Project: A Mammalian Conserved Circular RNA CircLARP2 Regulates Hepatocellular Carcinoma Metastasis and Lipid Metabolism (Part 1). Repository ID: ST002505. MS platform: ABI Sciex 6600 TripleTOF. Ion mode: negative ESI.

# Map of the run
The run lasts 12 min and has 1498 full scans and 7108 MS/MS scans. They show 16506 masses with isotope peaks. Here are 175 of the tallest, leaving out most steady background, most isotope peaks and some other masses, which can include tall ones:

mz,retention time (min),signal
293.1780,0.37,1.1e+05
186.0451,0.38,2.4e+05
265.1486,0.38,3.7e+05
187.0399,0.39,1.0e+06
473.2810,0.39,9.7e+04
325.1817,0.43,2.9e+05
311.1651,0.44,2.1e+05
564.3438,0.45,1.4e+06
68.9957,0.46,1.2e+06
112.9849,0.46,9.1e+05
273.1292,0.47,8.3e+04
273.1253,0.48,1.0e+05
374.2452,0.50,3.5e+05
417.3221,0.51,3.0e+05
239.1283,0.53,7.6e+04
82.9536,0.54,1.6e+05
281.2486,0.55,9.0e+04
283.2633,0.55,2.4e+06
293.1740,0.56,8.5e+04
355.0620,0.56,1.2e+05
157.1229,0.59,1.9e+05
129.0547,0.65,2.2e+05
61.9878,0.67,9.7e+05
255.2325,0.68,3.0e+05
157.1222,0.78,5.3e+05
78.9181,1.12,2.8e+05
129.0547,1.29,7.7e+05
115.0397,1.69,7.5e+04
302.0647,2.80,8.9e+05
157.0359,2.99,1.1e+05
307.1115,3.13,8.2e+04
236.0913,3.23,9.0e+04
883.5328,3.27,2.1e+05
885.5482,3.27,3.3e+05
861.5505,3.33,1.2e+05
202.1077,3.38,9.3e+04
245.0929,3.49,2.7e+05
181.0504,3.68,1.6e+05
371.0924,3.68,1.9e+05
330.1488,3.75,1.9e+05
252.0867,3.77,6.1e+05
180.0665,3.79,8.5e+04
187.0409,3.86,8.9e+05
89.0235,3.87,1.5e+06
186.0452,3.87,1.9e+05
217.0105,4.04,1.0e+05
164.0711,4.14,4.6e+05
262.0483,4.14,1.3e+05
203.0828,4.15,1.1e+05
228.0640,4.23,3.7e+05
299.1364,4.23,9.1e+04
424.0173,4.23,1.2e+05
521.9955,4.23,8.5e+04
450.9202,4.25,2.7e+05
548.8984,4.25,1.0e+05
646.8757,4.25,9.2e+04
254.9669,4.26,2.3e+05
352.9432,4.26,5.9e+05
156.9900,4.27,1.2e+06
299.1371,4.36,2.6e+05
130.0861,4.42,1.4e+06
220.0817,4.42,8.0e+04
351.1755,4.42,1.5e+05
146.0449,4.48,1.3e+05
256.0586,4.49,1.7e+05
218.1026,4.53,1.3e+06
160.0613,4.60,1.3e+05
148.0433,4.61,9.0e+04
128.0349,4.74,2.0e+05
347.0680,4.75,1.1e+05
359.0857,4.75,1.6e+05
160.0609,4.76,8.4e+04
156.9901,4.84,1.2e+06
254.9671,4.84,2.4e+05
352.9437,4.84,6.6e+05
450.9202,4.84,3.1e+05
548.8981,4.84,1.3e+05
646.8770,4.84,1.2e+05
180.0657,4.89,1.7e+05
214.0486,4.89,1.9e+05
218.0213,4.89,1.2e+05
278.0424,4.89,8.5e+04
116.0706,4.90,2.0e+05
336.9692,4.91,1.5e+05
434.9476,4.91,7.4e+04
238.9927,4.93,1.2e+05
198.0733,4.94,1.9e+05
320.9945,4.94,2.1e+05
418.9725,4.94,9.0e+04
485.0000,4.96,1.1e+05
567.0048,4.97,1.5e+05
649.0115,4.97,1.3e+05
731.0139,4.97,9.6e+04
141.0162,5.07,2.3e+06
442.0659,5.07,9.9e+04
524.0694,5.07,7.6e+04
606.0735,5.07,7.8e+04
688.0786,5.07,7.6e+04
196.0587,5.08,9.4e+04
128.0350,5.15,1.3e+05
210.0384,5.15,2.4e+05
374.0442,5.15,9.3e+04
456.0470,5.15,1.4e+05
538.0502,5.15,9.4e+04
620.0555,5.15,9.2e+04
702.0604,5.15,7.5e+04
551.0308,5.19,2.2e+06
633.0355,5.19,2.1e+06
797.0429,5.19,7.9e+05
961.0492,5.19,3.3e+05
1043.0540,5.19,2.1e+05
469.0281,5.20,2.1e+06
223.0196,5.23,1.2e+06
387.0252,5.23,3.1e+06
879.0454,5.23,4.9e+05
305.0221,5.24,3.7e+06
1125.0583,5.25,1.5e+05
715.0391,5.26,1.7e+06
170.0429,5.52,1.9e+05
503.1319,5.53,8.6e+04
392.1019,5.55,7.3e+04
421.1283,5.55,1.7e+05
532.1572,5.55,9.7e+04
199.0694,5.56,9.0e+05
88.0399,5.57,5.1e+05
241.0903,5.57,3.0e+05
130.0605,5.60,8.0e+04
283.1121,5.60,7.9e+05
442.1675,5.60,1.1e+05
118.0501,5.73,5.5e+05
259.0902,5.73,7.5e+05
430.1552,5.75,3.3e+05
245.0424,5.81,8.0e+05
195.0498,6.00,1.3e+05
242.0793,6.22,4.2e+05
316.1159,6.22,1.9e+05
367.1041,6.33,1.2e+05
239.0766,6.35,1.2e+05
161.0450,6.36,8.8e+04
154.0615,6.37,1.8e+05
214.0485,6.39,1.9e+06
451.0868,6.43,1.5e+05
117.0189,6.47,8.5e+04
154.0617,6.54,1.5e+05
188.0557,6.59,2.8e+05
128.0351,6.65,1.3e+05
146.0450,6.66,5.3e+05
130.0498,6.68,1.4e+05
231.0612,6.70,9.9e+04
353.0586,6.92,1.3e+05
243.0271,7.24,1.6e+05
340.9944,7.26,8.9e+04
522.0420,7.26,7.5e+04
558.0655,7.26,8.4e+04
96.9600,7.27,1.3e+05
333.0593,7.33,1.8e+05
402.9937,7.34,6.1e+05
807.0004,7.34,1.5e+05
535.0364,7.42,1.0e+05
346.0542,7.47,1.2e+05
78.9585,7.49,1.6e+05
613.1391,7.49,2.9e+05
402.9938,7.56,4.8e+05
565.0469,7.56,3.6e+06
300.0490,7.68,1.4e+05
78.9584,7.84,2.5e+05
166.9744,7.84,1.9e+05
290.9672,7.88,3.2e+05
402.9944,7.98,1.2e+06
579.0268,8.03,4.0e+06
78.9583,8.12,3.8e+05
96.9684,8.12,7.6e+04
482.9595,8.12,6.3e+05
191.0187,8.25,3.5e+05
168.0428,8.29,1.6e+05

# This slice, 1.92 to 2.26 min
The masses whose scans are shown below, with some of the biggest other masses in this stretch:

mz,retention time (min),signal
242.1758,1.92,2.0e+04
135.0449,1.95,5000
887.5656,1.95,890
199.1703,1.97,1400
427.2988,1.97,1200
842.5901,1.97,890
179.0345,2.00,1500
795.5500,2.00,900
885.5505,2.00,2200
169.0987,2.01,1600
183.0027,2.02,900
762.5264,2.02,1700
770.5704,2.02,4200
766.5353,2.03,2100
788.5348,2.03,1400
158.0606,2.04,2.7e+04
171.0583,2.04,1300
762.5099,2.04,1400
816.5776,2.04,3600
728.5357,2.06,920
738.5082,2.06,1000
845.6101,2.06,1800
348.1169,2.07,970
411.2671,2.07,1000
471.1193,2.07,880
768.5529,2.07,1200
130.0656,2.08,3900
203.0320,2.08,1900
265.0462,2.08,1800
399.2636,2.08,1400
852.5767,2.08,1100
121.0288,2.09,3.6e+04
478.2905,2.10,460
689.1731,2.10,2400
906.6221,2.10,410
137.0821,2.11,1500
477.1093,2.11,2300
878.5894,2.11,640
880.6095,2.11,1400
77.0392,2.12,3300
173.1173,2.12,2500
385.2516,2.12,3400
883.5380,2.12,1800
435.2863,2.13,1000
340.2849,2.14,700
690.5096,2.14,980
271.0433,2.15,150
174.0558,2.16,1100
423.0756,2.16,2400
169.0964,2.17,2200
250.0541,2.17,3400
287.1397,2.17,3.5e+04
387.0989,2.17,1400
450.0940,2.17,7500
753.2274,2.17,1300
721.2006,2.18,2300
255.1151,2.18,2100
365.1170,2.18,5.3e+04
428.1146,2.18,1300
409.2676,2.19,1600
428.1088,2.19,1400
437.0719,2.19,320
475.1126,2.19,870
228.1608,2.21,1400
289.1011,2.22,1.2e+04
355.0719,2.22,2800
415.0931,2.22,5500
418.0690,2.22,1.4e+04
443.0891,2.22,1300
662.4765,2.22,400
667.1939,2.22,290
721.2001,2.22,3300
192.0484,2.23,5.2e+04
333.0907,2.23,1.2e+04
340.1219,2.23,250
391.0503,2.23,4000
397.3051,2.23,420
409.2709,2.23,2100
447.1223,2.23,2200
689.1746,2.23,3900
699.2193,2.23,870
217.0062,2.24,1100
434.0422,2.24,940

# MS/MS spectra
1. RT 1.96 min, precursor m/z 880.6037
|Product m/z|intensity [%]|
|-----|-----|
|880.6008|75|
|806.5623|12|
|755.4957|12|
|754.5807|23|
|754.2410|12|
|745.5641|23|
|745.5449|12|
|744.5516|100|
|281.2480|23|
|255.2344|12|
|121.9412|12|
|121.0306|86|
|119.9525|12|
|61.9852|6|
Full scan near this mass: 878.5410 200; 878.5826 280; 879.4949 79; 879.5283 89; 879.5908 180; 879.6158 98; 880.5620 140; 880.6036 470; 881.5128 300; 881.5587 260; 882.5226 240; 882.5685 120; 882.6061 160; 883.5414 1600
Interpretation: Best ion formula, uncertain: C49H87NO10P-. This scan alone may not settle the call.
Peak formulas, by exact mass: m/z 121.0306 C7H5O2-; m/z 255.2344 C16H31O2-; m/z 281.2480 C18H33O2-; m/z 880.6008 precursor

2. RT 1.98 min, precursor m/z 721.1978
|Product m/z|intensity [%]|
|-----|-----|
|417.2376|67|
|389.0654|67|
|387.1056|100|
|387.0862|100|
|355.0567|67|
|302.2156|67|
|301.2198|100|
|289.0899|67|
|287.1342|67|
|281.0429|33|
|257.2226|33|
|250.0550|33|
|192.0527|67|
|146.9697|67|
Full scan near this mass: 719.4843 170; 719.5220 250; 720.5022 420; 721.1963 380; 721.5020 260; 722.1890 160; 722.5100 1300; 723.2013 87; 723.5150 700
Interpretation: Best ion formula, uncertain: C30H34BrN12O5-. This scan alone may not settle the call. The spectrum may be mixed.
Peak formulas, by exact mass: m/z 192.0527 C7H6N5O2-; m/z 250.0550 C8H17BrN3O-
Structure candidates for C30H35BrN12O5 [M-H]-, most likely first: Brostallicin, C=C(Br)C(=O)Nc1cc(C(=O)Nc2cc(C(=O)Nc3cc(C(=O)Nc4cc(C(=O)NCCNC(=N)N)n(C)c4)n(C)c3)n(C)c2)n(C)c1, p=18%; none of these, p=82%

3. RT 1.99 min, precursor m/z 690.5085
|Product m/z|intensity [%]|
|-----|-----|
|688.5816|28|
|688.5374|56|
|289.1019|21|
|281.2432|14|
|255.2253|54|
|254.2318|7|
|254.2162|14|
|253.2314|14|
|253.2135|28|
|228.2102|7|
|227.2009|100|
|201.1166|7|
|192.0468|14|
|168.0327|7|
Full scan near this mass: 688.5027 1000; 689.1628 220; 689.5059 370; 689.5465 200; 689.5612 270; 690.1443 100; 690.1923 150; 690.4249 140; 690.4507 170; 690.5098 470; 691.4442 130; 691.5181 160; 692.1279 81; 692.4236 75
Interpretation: Tentatively the lipid PE 32:0 (C37H74NO8P, [M-H]-). The spectrum may be mixed.
Peak formulas, by exact mass: m/z 227.2009 C14H27O2-

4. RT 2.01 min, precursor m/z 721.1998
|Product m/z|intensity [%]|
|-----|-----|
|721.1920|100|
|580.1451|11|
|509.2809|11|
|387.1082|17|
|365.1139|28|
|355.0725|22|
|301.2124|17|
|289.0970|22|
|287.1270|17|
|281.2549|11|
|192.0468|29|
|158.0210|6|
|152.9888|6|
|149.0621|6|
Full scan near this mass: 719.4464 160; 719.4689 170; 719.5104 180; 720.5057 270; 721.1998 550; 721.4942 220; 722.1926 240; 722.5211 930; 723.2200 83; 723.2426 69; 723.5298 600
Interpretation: Best ion formula, uncertain: C30H34BrN12O5-. This scan alone may not settle the call. The spectrum may be mixed.
Peak formulas, by exact mass: m/z 149.0621 C9H9O2-; m/z 721.1920 precursor
Structure candidates for C30H35BrN12O5 [M-H]-, most likely first: Brostallicin, C=C(Br)C(=O)Nc1cc(C(=O)Nc2cc(C(=O)Nc3cc(C(=O)Nc4cc(C(=O)NCCNC(=N)N)n(C)c4)n(C)c3)n(C)c2)n(C)c1, p=18%; none of these, p=82%

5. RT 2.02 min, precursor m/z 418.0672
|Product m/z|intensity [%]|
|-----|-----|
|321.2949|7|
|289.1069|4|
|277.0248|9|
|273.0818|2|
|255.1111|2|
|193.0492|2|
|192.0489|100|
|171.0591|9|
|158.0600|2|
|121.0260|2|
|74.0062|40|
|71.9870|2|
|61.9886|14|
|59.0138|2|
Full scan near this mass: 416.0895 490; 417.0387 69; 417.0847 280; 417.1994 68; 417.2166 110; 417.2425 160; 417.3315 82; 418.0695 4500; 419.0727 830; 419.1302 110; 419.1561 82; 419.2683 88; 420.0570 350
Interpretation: Ranked ion formulas (unconfirmed): C16H15F3N3O5S- 0.20.

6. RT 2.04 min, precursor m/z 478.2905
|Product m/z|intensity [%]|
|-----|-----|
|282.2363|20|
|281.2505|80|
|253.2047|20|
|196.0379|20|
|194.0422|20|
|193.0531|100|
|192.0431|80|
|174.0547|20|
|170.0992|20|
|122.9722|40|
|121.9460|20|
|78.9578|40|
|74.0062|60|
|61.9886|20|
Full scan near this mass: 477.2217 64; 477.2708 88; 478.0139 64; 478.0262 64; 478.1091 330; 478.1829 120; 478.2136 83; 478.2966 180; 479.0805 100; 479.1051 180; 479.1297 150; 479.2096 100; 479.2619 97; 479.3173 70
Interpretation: Best ion formula, uncertain: C23H45NO7P-. This scan alone may not settle the call.
Peak formulas, by exact mass: m/z 78.9578 O3P-; m/z 192.0431 C6H11NO4P-; m/z 196.0379 C5H11NO5P-; m/z 281.2505 C18H33O2-

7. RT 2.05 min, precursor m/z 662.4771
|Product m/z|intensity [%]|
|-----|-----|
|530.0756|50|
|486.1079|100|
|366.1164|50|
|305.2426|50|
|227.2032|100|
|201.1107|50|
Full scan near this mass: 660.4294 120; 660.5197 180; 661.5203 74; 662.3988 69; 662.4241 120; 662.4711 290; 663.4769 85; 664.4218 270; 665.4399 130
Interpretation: Best ion formula, uncertain: C35H69NO8P-. This scan alone may not settle the call. The spectrum may be mixed.

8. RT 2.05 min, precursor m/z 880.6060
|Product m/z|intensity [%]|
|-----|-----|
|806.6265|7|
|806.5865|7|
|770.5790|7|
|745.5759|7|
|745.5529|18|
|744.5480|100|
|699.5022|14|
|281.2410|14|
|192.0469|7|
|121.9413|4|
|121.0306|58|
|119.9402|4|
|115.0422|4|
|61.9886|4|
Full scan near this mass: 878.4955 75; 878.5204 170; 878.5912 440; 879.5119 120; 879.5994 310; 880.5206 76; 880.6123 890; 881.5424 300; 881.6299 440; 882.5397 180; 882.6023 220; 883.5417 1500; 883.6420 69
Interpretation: Tentatively the lipid PC 40:5 (C48H86NO8P, [M+HCOO]-). This scan alone may not settle the call.
Peak formulas, by exact mass: m/z 121.0306 C7H5O2-; m/z 745.5759 C42H82O8P-

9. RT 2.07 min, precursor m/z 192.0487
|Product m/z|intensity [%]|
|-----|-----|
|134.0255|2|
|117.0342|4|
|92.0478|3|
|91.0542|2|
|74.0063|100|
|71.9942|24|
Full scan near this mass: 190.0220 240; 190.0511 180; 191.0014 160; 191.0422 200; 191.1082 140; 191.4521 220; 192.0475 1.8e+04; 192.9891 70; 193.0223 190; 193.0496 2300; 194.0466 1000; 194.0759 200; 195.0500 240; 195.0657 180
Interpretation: Ion C10H10NOS-, likely [M-H]- of C10H11NOS; structure open.
Peak formulas, by exact mass: m/z 74.0063 C2H4NS-; m/z 117.0342 C8H5O- loss of C2H5NS
Structure candidates for C10H11NOS [M-H]-, most likely first: N-ethanethioyl-2-phenylacetamide, CC(=S)NC(=O)Cc1ccccc1, p=20%; O=C(Cc1ccccc1)NC=CS (in silico), p=10%; none of these, p=70%

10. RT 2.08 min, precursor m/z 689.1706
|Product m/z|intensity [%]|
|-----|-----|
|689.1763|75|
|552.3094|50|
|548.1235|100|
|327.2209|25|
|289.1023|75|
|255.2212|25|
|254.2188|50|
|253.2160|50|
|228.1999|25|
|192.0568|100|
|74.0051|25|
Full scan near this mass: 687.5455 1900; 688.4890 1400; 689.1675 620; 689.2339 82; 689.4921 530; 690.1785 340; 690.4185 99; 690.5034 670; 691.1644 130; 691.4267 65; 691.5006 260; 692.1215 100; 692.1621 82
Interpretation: Best ion formula, uncertain: C32H34N4NaO8S2-. This ion alone may not settle the call. The spectrum may be mixed.

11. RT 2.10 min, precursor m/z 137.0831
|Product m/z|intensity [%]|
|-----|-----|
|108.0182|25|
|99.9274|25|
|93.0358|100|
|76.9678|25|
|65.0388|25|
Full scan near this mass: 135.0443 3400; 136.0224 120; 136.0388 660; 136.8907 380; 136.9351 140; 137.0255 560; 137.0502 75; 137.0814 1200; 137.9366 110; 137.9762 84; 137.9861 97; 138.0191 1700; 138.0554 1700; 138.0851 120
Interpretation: Composition C6H9N4-; not identified further. This scan alone may not settle the call. Much of the strong signal is not assigned to this ion. The spectrum may be mixed.

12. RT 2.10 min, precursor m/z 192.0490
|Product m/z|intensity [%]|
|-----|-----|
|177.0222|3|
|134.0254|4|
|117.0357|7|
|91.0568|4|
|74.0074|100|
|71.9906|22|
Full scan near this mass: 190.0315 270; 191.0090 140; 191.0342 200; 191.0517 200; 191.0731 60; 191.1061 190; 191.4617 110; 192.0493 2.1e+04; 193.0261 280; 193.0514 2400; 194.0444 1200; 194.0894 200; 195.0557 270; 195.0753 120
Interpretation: Composition C10H10NOS-; not identified further.
Peak formulas, by exact mass: m/z 71.9906 C2H2NS-; m/z 74.0074 C2H4NS-; m/z 117.0357 C8H5O- loss of C2H5NS

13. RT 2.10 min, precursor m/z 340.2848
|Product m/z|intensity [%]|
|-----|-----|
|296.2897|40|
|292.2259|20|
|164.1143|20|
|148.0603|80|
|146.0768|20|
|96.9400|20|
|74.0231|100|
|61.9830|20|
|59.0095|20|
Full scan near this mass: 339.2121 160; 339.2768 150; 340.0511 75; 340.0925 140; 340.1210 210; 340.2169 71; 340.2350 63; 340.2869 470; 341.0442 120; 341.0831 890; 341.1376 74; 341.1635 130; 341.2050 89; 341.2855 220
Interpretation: Best ion formula, uncertain: C20H38NO3-. This scan alone may not settle the call. Much of the strong signal is not assigned to this ion. The spectrum may be mixed.

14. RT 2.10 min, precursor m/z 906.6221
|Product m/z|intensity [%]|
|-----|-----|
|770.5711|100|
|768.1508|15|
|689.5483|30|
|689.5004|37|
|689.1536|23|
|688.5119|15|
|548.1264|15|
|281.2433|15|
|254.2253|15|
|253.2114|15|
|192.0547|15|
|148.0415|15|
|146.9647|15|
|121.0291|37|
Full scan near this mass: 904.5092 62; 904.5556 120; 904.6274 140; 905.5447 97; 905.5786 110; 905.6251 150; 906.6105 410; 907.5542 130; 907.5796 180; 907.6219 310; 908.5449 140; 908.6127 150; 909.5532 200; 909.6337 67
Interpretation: Tentatively the lipid PC 42:6 (C50H88NO8P, [M+HCOO]-).
Peak formulas, by exact mass: m/z 121.0291 C7H5O2-; m/z 148.0415 C8H6NO2-

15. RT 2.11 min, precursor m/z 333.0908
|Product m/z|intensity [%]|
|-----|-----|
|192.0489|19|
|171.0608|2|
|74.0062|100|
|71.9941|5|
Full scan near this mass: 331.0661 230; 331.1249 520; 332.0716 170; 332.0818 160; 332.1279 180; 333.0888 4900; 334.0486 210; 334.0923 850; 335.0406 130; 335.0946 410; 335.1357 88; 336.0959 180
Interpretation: C16H18N2O4S, seen as [M-H]-. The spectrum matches Penicillin G, CC1(C)SC2C(N=C(O)Cc3ccccc3)C(=O)N2C1C(=O)O (MSI level 2). Isomers are not excluded.
Peak formulas, by exact mass: m/z 74.0062 C2H4NS-; m/z 171.0608 C7H11N2OS-; m/z 192.0489 C10H10NOS-

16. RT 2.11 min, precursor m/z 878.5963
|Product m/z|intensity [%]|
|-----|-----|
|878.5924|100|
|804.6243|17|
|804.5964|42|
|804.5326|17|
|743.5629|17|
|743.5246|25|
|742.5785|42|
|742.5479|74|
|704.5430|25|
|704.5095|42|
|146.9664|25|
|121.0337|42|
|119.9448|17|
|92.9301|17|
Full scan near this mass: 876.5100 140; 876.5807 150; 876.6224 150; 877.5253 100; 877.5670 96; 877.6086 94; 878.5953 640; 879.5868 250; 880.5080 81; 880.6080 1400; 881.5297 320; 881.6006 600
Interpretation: Best ion formula, uncertain: C49H85NO10P-. This scan alone may not settle the call.

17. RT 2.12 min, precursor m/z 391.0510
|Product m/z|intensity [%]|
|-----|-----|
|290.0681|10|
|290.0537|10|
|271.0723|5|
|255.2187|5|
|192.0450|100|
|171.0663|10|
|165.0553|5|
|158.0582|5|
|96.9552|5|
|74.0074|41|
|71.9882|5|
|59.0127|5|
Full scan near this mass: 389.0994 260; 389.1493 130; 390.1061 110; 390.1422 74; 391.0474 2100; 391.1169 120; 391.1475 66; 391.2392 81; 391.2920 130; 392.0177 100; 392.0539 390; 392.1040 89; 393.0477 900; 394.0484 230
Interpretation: Ranked ion formulas (unconfirmed): C18H16ClN2O4S- 0.18.

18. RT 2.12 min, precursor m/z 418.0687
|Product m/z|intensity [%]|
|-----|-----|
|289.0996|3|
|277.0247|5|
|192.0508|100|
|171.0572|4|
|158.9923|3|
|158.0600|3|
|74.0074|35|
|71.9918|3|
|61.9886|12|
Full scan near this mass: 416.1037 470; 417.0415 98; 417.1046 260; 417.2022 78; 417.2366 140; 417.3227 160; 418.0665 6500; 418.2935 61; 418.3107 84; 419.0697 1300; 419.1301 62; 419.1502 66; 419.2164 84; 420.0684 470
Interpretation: Ranked ion formulas (unconfirmed): C16H15F3N3O5S- 0.37.

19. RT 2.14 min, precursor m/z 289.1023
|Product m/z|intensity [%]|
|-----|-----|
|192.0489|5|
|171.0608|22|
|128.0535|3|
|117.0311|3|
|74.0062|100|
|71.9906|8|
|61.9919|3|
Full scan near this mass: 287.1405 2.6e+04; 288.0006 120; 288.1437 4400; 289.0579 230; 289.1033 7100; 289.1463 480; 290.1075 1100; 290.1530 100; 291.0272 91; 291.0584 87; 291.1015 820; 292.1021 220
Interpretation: Ion C15H17N2O2S-, likely [M-H]- of C15H18N2O2S; structure open.
Peak formulas, by exact mass: m/z 71.9906 C2H2NS-; m/z 74.0062 C2H4NS-; m/z 171.0608 C7H11N2OS-; m/z 192.0489 C10H10NOS- loss of C5H7NO
Structure candidates for C15H18N2O2S [M-H]-, most likely first: CC1(C)CN2C(=O)C(NC(=O)Cc3ccccc3)C2S1 (in silico), p=20%; none of these, p=80%

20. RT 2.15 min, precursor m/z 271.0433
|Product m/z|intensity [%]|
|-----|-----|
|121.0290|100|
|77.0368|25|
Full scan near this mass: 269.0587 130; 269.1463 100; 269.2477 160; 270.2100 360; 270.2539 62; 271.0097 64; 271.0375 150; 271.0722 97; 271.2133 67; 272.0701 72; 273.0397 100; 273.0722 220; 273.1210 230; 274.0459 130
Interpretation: Best ion formula, uncertain: C10H8N4NaO4-. This ion alone may not settle the call.
Peak formulas, by exact mass: m/z 121.0290 C7H5O2-

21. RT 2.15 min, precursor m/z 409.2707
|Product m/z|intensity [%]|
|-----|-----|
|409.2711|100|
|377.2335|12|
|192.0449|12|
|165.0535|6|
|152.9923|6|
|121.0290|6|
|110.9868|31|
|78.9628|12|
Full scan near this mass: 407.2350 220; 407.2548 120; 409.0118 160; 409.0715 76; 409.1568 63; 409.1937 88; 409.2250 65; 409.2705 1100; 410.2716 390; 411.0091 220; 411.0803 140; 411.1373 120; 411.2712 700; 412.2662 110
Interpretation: Best ion formula, uncertain: C20H42O6P-. This scan alone may not settle the call.

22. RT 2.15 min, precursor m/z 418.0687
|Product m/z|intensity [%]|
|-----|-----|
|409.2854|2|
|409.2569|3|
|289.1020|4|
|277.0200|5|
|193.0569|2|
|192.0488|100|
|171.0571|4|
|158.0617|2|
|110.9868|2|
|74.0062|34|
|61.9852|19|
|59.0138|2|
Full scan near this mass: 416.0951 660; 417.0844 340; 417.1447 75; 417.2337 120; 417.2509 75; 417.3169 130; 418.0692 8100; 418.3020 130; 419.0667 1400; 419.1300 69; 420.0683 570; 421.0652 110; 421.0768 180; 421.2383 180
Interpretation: Ranked ion formulas (unconfirmed): C16H15F3N3O5S- 0.34.

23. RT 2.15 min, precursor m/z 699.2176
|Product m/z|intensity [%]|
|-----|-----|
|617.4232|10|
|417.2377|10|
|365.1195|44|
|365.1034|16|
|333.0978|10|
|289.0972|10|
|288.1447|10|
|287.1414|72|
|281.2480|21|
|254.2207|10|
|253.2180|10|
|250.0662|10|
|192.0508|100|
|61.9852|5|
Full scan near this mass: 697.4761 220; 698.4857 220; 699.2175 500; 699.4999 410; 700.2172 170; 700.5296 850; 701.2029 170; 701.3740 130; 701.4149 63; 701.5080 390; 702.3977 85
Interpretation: No annotation. The spectrum may be mixed.

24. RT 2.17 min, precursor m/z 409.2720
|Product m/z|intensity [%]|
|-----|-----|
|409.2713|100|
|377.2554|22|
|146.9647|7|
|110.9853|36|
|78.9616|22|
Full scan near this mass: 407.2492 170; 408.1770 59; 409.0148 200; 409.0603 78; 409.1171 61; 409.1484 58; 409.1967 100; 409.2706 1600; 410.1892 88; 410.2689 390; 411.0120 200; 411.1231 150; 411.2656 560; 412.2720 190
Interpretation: Best ion formula, uncertain: C20H42O6P-.

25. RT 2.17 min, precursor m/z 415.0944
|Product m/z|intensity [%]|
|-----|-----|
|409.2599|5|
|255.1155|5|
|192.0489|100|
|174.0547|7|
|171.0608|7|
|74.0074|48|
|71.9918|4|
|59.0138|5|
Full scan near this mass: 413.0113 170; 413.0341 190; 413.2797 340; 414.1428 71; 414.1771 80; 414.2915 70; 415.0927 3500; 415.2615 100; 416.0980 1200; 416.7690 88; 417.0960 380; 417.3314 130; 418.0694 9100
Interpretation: Appears at about the same time as scan 15, and together they fit one molecule, C16H18N2O4S, as [M-H]- there and [M-H+CH3COONa]- here. Without that clue: Ranked ion formulas (unconfirmed): C18H18F3N2O4S- 0.11. Low-mass fragments fit 59.0138 C2H3O2-.

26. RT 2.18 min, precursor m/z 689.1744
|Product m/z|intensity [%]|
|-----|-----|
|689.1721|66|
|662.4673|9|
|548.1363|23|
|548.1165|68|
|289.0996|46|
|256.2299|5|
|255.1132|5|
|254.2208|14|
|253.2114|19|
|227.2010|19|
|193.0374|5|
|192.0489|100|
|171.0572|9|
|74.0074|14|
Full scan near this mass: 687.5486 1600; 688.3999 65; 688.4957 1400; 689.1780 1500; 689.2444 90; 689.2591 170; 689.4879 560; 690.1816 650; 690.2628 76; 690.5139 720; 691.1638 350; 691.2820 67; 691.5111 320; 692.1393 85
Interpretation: Composition C32H34N4NaO8S2-; not identified further. This ion alone may not settle the call.
Peak formulas, by exact mass: m/z 74.0074 C2H4NS-; m/z 689.1721 precursor

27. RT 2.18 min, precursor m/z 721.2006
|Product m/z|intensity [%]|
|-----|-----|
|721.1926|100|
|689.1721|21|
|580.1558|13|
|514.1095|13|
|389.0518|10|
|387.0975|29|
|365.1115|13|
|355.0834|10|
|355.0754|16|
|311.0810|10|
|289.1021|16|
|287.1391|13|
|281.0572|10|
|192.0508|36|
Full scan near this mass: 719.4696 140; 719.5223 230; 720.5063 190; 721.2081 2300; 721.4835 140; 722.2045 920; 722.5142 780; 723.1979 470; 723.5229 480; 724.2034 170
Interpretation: Best ion formula, uncertain: C30H34BrN12O5-. This scan alone may not settle the call.
Peak formulas, by exact mass: m/z 689.1721 C29H30BrN12O4- loss of CH4O; m/z 721.1926 precursor
Structure candidates for C30H35BrN12O5 [M-H]-, most likely first: Brostallicin, C=C(Br)C(=O)Nc1cc(C(=O)Nc2cc(C(=O)Nc3cc(C(=O)Nc4cc(C(=O)NCCNC(=N)N)n(C)c4)n(C)c3)n(C)c2)n(C)c1, p=13%; none of these, p=87%

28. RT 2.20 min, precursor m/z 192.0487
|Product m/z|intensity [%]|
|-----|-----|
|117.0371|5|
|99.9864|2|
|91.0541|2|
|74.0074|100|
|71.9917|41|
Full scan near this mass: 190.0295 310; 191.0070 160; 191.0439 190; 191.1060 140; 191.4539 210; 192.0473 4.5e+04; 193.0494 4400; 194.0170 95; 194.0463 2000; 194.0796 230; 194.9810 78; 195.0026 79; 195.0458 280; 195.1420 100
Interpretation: Composition C10H10NOS-; not identified further.
Peak formulas, by exact mass: m/z 71.9917 C2H2NS-; m/z 74.0074 C2H4NS-

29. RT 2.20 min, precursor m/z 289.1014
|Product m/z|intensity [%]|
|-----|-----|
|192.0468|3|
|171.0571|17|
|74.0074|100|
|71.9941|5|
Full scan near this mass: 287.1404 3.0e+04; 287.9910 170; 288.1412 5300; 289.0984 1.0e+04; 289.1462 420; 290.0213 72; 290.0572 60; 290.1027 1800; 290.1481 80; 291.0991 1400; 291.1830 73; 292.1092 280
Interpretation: Ion C15H17N2O2S-, likely [M-H]- of C15H18N2O2S; structure open.
Peak formulas, by exact mass: m/z 74.0074 C2H4NS-; m/z 171.0571 C10H7N2O-
Structure candidates for C15H18N2O2S [M-H]-, most likely first: CC1(C)CN2C(=O)C(NC(=O)Cc3ccccc3)C2S1 (in silico), p=20%; none of these, p=80%

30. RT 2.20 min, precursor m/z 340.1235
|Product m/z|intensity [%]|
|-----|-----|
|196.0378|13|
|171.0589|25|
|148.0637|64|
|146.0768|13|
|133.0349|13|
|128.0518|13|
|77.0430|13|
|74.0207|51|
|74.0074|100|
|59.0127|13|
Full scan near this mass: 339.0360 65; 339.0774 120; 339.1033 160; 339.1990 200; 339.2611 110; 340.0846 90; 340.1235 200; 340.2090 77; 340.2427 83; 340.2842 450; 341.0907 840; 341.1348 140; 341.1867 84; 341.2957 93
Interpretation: Low-mass fragments fit 59.0127 C2H3O2-. The spectrum may be mixed.

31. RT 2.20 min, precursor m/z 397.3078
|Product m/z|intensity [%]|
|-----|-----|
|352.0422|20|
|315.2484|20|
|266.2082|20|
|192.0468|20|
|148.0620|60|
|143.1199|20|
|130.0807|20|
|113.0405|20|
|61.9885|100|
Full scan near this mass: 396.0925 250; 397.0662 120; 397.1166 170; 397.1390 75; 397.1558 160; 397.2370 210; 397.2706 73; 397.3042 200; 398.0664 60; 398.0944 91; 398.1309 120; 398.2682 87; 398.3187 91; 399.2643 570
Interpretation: Ranked ion formulas (unconfirmed): C22H41N2O4- 0.61. Assuming C22H41N2O4-: assigned product ions: 148.0620 C5H10NO4-, 143.1199 C7H15N2O-, 113.0405 C9H5-. The spectrum may be mixed.

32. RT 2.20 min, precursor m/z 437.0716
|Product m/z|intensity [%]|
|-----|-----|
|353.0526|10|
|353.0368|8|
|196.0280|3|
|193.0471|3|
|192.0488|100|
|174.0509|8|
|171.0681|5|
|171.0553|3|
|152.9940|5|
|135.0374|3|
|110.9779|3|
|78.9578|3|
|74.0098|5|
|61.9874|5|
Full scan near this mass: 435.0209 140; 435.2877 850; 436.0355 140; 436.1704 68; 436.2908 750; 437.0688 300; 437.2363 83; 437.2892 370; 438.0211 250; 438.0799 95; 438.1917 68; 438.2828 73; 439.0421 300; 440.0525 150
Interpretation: Ranked ion formulas (unconfirmed): C13H18N4O11P- 0.30. The spectrum may be mixed.

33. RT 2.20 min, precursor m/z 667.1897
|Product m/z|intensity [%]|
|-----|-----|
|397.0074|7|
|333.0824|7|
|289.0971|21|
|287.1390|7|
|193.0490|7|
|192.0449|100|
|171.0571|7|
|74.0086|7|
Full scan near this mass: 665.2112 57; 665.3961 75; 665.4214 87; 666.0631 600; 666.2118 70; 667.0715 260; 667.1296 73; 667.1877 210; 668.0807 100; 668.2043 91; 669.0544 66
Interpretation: Composition C32H35N4O8S2-; not identified further.

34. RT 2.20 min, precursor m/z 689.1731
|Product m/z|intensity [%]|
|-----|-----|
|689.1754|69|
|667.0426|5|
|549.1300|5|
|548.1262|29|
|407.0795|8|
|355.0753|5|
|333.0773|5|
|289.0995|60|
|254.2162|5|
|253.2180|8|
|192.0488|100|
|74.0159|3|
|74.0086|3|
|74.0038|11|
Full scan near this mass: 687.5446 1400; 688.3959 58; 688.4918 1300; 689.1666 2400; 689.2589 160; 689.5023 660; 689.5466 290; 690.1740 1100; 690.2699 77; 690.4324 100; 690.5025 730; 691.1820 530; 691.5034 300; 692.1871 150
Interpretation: Composition C32H34N4NaO8S2-; not identified further. This ion alone may not settle the call.

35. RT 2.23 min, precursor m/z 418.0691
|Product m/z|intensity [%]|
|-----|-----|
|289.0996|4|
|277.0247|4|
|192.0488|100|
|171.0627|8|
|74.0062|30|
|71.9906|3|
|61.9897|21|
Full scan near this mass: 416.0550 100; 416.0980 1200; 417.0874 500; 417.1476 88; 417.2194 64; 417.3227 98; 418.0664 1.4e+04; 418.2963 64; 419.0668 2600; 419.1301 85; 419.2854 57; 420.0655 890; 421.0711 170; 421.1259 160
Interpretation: Ranked ion formulas (unconfirmed): C16H15F3N3O5S- 0.34.

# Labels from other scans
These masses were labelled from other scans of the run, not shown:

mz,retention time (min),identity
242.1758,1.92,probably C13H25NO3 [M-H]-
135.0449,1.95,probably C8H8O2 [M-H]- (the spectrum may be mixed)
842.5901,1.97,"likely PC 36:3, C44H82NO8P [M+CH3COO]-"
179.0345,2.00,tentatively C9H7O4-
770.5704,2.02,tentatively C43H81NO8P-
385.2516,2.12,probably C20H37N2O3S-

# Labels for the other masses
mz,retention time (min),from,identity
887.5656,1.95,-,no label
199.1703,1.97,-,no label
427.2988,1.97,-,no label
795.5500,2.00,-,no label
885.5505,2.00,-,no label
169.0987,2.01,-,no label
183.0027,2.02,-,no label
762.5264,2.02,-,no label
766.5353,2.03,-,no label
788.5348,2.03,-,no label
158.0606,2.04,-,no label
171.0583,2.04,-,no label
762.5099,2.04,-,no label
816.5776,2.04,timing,probably [M+HCOO]- of the molecule that gives 770.5704 (tentatively C43H82NO8P)
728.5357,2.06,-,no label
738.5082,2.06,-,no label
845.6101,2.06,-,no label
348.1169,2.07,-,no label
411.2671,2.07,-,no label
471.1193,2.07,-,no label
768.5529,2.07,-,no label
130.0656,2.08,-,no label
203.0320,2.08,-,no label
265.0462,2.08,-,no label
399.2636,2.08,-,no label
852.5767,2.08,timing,probably [M-H+CH3COONa]- of the molecule that gives 770.5704 (tentatively C43H82NO8P)
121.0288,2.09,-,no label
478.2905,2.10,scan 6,tentatively C23H45NO7P-
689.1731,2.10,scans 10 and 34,tentatively C32H34N4NaO8S2- (the spectrum may be mixed)
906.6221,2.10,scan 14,"tentatively PC 42:6, C50H88NO8P [M+HCOO]-"
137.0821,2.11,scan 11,probably C6H9N4- (the spectrum may be mixed)
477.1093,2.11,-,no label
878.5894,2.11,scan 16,tentatively C49H85NO10P-
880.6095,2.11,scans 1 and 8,"tentatively PC 40:5, C48H86NO8P [M+HCOO]-"
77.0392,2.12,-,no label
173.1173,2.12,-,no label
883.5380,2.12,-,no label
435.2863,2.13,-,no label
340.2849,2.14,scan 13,tentatively C20H38NO3- (the spectrum may be mixed)
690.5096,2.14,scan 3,"tentatively PE 32:0, C37H74NO8P [M-H]- (the spectrum may be mixed)"
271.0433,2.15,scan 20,tentatively C10H8N4NaO4-
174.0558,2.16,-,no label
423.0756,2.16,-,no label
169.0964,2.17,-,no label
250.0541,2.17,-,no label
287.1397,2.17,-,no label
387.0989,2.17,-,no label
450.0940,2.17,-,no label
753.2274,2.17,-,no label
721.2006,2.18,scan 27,tentatively C30H34BrN12O5-
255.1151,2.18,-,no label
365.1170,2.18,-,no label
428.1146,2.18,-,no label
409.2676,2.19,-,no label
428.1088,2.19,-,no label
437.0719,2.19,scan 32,no label
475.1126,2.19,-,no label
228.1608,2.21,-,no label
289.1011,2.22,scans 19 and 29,probably C15H18N2O2S [M-H]-
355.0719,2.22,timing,probably [M+Na-2H]- of the molecule that gives 333.0907 (putatively Penicillin G)
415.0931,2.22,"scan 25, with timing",probably [M-H+CH3COONa]- of the molecule that gives 333.0907 (putatively Penicillin G)
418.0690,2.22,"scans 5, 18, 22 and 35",no label
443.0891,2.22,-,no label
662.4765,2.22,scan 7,tentatively C35H69NO8P- (the spectrum may be mixed)
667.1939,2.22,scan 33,C32H35N4O8S2-
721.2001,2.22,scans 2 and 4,tentatively C30H34BrN12O5- (the spectrum may be mixed)
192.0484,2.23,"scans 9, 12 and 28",probably C10H11NOS [M-H]-
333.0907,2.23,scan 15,"putatively Penicillin G, C16H18N2O4S [M-H]-"
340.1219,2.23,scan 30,no label
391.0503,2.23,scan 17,no label
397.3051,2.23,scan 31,no label
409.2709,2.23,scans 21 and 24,tentatively C20H42O6P-
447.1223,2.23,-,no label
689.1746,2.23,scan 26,probably C32H34N4NaO8S2-
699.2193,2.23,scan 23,no label
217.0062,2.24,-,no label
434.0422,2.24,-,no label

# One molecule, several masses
- At 2.02 min, 3 masses probably come from one molecule, C43H82NO8P: 770.5704 [M-H]-, 816.5776 [M+HCOO]- and 852.5767 [M-H+CH3COONa]-.
- At 2.23 min, 3 masses probably come from one molecule, putatively Penicillin G (C16H18N2O4S): 333.0907 [M-H]-, 355.0719 [M+Na-2H]- and 415.0931 [M-H+CH3COONa]-.